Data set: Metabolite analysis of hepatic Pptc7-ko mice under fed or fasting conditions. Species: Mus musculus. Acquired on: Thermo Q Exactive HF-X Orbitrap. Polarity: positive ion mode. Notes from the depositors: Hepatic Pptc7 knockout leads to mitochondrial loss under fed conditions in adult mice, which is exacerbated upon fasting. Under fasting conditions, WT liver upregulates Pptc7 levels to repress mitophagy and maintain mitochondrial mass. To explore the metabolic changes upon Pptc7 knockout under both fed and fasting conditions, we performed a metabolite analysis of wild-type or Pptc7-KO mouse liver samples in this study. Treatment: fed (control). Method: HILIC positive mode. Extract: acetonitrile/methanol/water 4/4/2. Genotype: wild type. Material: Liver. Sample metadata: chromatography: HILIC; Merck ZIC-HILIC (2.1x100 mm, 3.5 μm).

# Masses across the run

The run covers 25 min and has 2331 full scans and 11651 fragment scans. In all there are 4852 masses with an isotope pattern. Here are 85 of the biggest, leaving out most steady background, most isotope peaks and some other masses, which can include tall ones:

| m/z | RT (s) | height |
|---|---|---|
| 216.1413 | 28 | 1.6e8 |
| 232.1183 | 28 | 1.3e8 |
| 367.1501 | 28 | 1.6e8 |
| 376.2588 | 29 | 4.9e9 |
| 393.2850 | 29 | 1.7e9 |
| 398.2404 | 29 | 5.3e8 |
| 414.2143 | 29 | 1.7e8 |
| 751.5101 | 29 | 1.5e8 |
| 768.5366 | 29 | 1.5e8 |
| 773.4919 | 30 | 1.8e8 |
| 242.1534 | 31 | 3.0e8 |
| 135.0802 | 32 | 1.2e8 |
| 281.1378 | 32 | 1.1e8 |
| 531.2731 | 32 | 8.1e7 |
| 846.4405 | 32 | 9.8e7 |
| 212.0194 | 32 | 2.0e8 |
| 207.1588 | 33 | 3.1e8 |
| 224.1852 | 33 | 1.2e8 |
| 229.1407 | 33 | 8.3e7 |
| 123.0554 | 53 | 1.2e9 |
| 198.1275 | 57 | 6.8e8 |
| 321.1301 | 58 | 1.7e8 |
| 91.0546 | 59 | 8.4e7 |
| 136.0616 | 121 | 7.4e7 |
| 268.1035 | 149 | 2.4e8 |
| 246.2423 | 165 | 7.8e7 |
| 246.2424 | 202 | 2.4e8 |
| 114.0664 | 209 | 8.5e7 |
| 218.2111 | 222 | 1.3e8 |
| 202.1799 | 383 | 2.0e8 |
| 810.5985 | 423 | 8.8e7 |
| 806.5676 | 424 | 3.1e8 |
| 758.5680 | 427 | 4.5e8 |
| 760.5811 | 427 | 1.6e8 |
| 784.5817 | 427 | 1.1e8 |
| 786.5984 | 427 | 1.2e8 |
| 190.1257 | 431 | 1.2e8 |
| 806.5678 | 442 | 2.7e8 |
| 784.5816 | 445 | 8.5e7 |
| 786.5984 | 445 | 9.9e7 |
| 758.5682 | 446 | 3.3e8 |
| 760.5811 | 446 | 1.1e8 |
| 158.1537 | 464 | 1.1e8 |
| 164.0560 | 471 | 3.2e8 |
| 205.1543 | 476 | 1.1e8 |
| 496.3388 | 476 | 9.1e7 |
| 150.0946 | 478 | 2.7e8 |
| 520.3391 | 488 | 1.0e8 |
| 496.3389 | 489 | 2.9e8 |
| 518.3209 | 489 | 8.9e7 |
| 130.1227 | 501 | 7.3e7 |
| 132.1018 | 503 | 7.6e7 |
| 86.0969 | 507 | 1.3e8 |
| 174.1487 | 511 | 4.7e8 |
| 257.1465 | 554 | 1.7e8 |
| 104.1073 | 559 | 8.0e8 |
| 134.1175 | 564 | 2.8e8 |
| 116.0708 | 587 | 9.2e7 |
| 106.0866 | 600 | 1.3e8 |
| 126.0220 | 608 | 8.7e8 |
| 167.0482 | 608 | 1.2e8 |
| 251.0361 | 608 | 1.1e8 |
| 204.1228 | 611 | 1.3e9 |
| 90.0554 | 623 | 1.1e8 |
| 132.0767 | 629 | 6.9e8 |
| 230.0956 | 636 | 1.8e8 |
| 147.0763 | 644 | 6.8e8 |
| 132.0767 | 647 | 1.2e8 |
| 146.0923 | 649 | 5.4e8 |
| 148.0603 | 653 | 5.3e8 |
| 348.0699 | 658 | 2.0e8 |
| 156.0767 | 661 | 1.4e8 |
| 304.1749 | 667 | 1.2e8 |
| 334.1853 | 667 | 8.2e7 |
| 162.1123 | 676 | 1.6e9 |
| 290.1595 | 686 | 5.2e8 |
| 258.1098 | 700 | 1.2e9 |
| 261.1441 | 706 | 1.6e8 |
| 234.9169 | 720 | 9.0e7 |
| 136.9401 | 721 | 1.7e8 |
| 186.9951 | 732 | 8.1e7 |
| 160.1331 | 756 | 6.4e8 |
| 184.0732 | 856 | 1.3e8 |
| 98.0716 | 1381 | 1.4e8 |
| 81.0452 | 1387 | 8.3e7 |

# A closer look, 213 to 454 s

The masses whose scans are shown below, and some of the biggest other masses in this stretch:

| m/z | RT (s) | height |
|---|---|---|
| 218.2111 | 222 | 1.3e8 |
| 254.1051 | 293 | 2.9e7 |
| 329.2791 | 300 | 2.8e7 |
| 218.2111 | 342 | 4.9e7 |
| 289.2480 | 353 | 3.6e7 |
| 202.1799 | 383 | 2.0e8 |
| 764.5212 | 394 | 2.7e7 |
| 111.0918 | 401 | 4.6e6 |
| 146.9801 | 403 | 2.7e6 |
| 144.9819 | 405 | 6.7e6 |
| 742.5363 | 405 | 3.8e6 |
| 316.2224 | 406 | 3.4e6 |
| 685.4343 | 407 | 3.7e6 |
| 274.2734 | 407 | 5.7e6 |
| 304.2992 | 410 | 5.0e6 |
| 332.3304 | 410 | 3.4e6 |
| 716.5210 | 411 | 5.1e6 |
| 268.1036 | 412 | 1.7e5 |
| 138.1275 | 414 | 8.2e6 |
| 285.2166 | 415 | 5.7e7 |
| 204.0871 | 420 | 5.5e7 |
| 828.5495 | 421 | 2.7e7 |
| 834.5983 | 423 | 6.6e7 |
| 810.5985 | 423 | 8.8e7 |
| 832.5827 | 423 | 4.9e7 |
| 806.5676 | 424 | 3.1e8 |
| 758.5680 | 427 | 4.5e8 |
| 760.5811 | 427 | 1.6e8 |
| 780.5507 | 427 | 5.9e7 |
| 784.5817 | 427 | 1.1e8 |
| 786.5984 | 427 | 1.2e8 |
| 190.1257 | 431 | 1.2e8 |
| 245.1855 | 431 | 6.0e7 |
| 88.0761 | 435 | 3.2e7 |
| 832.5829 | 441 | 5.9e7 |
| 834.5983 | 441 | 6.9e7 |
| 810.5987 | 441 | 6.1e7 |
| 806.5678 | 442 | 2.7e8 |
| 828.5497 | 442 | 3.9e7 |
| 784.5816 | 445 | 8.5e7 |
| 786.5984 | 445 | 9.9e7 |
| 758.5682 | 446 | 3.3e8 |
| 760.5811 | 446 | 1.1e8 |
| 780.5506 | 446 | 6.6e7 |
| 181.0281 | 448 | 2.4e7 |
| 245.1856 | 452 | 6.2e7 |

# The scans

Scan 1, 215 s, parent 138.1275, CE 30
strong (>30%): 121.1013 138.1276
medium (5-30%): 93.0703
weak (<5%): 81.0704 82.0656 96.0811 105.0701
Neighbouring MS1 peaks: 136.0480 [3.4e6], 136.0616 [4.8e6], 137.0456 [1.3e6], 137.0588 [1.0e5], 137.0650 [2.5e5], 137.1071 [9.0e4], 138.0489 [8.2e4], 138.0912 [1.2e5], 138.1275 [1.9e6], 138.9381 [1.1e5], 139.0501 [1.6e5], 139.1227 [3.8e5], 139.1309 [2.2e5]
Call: Composition C9H16N+; not identified further.
Annotated peaks:
- 81.0704 = C6H9+
- 82.0656 = C5H8N+
- 93.0703 = C7H9+
- 96.0811 = C6H10N+
- 121.1013 = C9H13+
- 138.1276 = precursor

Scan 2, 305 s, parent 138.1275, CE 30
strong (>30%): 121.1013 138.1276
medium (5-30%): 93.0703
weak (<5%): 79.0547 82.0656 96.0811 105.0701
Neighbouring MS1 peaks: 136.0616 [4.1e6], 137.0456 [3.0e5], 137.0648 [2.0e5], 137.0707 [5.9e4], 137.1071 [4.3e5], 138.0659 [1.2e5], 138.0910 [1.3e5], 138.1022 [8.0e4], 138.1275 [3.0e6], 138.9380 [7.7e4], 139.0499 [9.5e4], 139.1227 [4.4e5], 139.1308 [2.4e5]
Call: Composition C9H16N+; not identified further.
Annotated peaks:
- 79.0547 = C6H7+
- 82.0656 = C5H8N+
- 93.0703 = C7H9+
- 96.0811 = C6H10N+
- 121.1013 = C9H13+
- 138.1276 = precursor

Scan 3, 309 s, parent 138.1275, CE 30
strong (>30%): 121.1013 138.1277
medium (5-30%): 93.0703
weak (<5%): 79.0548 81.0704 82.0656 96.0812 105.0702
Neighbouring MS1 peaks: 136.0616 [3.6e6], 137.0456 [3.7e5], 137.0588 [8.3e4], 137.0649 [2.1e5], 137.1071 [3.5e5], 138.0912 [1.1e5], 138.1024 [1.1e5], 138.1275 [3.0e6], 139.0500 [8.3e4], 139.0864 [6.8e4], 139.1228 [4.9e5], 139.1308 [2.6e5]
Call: Composition C9H16N+; not identified further.
Annotated peaks:
- 79.0548 = C6H7+
- 81.0704 = C6H9+
- 82.0656 = C5H8N+
- 93.0703 = C7H9+
- 96.0812 = C6H10N+
- 121.1013 = C9H13+
- 138.1277 = precursor

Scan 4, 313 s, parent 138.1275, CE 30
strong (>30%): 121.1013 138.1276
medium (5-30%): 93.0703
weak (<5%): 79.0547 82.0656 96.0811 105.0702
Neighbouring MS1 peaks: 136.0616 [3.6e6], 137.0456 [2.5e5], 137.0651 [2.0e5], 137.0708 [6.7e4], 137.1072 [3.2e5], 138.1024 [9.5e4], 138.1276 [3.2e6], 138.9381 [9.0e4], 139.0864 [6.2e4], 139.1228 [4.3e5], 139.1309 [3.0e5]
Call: Composition C9H16N+; not identified further.
Annotated peaks:
- 79.0547 = C6H7+
- 82.0656 = C5H8N+
- 93.0703 = C7H9+
- 96.0811 = C6H10N+
- 121.1013 = C9H13+
- 138.1276 = precursor

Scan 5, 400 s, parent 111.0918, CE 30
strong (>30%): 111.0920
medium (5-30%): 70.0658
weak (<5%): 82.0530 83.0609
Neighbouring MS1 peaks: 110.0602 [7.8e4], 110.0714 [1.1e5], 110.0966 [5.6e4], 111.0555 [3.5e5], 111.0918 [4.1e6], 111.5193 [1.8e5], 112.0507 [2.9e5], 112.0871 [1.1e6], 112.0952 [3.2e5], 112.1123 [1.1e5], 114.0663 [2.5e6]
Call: Composition C6H11N2+; not identified further.
Annotated peaks:
- 70.0658 = C4H8N+
- 83.0609 = C4H7N2+
- 111.0920 = precursor

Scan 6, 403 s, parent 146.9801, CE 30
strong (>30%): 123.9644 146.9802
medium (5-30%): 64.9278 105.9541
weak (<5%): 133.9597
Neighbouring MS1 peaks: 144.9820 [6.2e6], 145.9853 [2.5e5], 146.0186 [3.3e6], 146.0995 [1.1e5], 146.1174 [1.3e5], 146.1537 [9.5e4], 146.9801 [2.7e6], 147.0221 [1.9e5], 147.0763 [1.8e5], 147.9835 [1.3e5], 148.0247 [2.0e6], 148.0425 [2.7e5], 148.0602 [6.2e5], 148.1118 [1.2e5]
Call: Likely magnesium adduct ion: MgC2H4N2O2Cl+.

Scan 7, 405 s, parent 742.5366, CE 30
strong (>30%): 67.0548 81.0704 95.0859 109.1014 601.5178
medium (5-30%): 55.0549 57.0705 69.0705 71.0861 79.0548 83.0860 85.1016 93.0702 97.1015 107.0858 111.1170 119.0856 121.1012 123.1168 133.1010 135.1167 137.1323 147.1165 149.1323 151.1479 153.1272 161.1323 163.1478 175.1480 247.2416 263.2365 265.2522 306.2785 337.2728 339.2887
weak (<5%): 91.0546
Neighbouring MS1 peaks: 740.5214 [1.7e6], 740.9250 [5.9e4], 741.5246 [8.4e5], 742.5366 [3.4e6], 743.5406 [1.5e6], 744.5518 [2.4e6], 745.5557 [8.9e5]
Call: phosphatidylethanolamine; PE 36:3; C41H76NO8P; [M+H]+.
Annotated peaks:
- 55.0549 = C4H7+
- 57.0705 = C4H9+
- 67.0548 = C5H7+
- 69.0705 = C5H9+
- 71.0861 = C5H11+
- 79.0548 = C6H7+
- 81.0704 = C6H9+
- 83.0860 = C6H11+
- 85.1016 = C6H13+
- 91.0546 = C7H7+
- 93.0702 = C7H9+
- 95.0859 = C7H11+
- 97.1015 = C7H13+
- 107.0858 = C8H11+
- 109.1014 = C8H13+
- 111.1170 = C8H15+
- 119.0856 = C9H11+
- 121.1012 = C9H13+
- 123.1168 = C9H15+
- 133.1010 = C10H13+
- 135.1167 = C10H15+
- 137.1323 = C10H17+
- 147.1165 = C11H15+
- 149.1323 = C11H17+
- 151.1479 = C11H19+
- 153.1272 = C10H17O+
- 161.1323 = C12H17+
- 163.1478 = C12H19+
- 175.1480 = C13H19+
- 247.2416 = C18H31+
- 263.2365 = C18H31O+
- 265.2522 = C18H33O+
- 306.2785 = C20H36NO+
- 339.2887 = C21H39O3+

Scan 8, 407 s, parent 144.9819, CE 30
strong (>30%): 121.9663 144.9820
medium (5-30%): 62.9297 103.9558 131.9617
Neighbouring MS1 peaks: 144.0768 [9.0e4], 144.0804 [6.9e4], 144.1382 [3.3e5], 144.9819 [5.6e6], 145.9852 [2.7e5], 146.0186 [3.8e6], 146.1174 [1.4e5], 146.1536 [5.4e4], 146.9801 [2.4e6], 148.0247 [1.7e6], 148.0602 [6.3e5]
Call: Likely inorganic or metal-containing ion.

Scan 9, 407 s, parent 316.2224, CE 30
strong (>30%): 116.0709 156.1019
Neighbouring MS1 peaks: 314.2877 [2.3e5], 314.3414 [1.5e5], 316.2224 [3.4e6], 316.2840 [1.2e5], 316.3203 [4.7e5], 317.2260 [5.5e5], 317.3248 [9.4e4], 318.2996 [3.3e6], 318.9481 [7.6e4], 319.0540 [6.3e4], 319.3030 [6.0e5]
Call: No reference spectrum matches. Formula candidates: C15H30N3O4+, score 0.86. Top candidate: [M+H]+ of C15H29N3O4. Under C15H30N3O4+: fragments: 156.1019 C8H14NO2+, 116.0709 C5H10NO2+.

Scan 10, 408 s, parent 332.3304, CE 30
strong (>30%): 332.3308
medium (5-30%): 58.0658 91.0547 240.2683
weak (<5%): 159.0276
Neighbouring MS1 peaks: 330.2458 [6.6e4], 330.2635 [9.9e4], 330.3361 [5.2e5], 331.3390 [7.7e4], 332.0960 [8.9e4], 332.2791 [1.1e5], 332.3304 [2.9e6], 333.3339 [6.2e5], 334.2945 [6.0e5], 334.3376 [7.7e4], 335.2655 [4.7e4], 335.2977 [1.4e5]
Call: Tentatively Benzyl-dimethyl-tetradecylammonium, CCCCCCCCCCCCCC[N+](C)(C)Cc1ccccc1 or a related isomer (C23H42N, [M]+). Class: Benzene and substituted derivatives.
Annotated peaks:
- 58.0658 = C3H8N+
- 91.0547 = C7H7+
- 240.2683 = C16H34N+
- 332.3308 = precursor

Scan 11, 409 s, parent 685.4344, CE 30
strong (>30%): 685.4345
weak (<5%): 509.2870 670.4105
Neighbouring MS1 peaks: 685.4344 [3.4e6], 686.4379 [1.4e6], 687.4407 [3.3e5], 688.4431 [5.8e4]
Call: Composition C42H63NaO4P+; not identified further. Another ion of the same compound would help confirm this.

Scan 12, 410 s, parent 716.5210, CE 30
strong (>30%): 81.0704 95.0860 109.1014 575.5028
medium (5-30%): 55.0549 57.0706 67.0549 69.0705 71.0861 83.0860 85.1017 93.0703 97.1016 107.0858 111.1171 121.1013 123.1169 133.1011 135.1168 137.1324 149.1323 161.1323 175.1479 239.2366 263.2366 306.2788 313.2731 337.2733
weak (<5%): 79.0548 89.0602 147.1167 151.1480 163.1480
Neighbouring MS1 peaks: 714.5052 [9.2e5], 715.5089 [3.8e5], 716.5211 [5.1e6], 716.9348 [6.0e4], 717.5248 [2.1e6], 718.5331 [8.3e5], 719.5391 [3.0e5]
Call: Fragments are those of a phosphatidylethanolamine. Mass fits PE 34:2, C39H74NO8P, as [M+H]+. Only the total of carbons and double bonds is known.
Annotated peaks:
- 55.0549 = C4H7+
- 57.0706 = C4H9+
- 67.0549 = C5H7+
- 69.0705 = C5H9+
- 71.0861 = C5H11+
- 79.0548 = C6H7+
- 81.0704 = C6H9+
- 83.0860 = C6H11+
- 85.1017 = C6H13+
- 93.0703 = C7H9+
- 95.0860 = C7H11+
- 97.1016 = C7H13+
- 107.0858 = C8H11+
- 109.1014 = C8H13+
- 111.1171 = C8H15+
- 121.1013 = C9H13+
- 123.1169 = C9H15+
- 133.1011 = C10H13+
- 135.1168 = C10H15+
- 137.1324 = C10H17+
- 147.1167 = C11H15+
- 149.1323 = C11H17+
- 151.1480 = C11H19+
- 161.1323 = C12H17+
- 163.1480 = C12H19+
- 175.1479 = C13H19+
- 239.2366 = C16H31O+
- 263.2366 = C18H31O+
- 306.2788 = C20H36NO+
- 313.2731 = C19H37O3+
- 337.2733 = C21H37O3+
- 575.5028 = C37H67O4+

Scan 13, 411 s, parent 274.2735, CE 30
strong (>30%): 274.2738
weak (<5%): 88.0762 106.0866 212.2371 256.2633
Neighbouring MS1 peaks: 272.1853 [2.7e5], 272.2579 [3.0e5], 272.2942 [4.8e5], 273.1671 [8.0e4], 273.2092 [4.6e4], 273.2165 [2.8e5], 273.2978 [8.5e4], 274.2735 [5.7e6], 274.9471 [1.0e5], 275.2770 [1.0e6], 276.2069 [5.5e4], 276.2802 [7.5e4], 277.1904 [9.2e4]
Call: Ion C16H36NO2+, likely [M+H]+ of C16H35NO2; structure open.
Annotated peaks:
- 88.0762 = C4H10NO+
- 106.0866 = C4H12NO2+
- 212.2371 = C14H30N+
- 256.2633 = C16H34NO+
- 274.2738 = precursor
Chance of each structure for C16H35NO2 [M+H]+:
- 32% Lauryldiethanolamine, CCCCCCCCCCCCN(CCO)CCO
- 68% other

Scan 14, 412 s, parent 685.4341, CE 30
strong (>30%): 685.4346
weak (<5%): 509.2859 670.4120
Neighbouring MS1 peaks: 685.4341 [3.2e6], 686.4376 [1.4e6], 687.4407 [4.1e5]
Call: [M+Na]+ of C42H63O4P, probably Tris(2,4-di-tert-butylphenyl)phosphate, CC(C)(C)c1ccc(OP(=O)(Oc2ccc(C(C)(C)C)cc2C(C)(C)C)Oc2ccc(C(C)(C)C)cc2C(C)(C)C)c(C(C)(C)C)c1. Another ion of the same compound would help confirm this.
Annotated peaks:
- 670.4120 = C41H60NaO4P+•
- 685.4346 = precursor

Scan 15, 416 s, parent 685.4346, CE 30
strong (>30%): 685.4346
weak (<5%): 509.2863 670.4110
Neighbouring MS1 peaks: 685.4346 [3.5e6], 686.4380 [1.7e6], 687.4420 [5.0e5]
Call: Composition C42H63NaO4P+; not identified further. Another ion of the same compound would help confirm this.

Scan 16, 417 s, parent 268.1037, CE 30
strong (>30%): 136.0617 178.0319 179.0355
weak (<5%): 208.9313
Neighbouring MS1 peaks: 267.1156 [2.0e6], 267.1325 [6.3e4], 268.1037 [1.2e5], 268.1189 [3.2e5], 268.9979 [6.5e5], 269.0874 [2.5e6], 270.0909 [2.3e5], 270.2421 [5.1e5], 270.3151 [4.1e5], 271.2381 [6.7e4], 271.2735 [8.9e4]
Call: Tentatively Adenosine, Nc1ncnc2c1ncn2C1OC(CO)C(O)C1O or a related isomer (C10H13N5O4, [M+H]+). The spectrum may be mixed.
Annotated peaks:
- 136.0617 = C5H6N5+
Chance of each structure for C10H13N5O4 [M+H]+:
- 37% Adenosine, Nc1ncnc2c1ncn2C1OC(CO)C(O)C1O
- 63% other

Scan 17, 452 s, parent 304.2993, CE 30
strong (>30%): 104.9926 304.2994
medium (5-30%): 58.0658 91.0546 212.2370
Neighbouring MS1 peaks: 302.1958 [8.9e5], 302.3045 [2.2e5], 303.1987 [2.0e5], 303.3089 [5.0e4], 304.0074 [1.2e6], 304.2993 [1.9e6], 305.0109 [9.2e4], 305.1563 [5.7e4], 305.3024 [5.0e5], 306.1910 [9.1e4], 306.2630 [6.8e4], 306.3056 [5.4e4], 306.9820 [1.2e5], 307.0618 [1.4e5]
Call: Composition C21H38N+; not identified further. Class: Benzene and substituted derivatives.
Annotated peaks:
- 58.0658 = C3H8N+
- 91.0546 = C7H7+
- 212.2370 = C14H30N+
- 304.2994 = precursor

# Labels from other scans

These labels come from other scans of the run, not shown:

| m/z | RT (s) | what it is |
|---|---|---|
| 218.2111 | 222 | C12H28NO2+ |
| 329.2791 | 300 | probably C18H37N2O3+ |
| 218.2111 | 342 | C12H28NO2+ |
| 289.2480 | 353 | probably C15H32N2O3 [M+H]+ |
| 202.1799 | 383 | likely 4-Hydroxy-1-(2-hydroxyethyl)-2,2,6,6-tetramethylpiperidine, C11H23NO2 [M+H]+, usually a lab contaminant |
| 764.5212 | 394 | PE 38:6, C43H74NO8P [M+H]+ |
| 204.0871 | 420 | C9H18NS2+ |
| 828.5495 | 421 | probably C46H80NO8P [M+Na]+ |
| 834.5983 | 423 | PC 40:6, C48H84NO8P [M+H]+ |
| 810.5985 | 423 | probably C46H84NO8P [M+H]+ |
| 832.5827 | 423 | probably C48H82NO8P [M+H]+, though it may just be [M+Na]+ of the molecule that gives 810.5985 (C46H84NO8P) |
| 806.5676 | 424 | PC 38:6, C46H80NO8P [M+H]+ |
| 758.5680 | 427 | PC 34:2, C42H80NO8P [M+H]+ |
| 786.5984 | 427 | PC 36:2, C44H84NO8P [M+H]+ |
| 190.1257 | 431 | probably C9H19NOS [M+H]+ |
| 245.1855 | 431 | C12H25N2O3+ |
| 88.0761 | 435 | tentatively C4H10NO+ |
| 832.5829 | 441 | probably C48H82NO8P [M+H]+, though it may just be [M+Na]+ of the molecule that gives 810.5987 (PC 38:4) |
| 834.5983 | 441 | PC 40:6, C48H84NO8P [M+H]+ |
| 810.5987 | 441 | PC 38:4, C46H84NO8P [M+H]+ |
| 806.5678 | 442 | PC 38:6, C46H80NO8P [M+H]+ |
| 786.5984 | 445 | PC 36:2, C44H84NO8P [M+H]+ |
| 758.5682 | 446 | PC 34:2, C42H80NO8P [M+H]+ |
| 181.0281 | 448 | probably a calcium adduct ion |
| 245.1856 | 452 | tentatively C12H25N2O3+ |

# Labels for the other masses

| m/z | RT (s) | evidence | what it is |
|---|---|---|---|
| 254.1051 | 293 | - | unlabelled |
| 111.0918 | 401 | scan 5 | C6H11N2+ |
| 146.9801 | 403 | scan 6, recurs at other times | probably a magnesium adduct ion (perhaps background, or a peak's tail) |
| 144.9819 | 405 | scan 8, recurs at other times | probably an inorganic or metal-containing ion (perhaps background, or a peak's tail) |
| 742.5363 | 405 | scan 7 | PE 36:3, C41H76NO8P [M+H]+ |
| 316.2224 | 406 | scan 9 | unlabelled |
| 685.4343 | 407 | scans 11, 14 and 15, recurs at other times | likely Tris(2,4-di-tert-butylphenyl)phosphate, C42H63O4P [M+Na]+, usually a lab contaminant (perhaps background, or a peak's tail) |
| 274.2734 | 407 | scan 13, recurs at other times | probably C16H35NO2 [M+H]+ (perhaps background, or a peak's tail) |
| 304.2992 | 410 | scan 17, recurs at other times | C21H38N+ (perhaps background, or a peak's tail) |
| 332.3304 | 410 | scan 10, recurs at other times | tentatively Benzyl-dimethyl-tetradecylammonium or an isomer, C23H42N [M]+, usually a lab contaminant (perhaps background, or a peak's tail) |
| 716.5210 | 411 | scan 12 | PE 34:2, C39H74NO8P [M+H]+ |
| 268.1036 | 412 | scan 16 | tentatively Adenosine or an isomer, C10H13N5O4 [M+H]+ (the spectrum may be mixed) |
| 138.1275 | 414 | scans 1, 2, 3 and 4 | C9H16N+ |
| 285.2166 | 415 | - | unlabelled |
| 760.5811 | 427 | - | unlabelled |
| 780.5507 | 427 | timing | probably [M+Na]+ of the molecule that gives 758.5680 (PC 34:2) |
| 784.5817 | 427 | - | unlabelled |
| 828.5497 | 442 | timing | probably [M+Na]+ of the molecule that gives 806.5678 (PC 38:6) |
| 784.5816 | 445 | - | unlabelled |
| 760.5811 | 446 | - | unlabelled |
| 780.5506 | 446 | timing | probably [M+Na]+ of the molecule that gives 758.5682 (PC 34:2) |

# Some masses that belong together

- At 427 s, 2 masses probably come from one molecule, PC 34:2 (C42H80NO8P): 758.5680 [M+H]+ and 780.5507 [M+Na]+.
- At 442 s, 2 masses probably come from one molecule, PC 38:6 (C46H80NO8P): 806.5678 [M+H]+ and 828.5497 [M+Na]+.
- At 446 s, 2 masses probably come from one molecule, PC 34:2 (C42H80NO8P): 758.5682 [M+H]+ and 780.5506 [M+Na]+.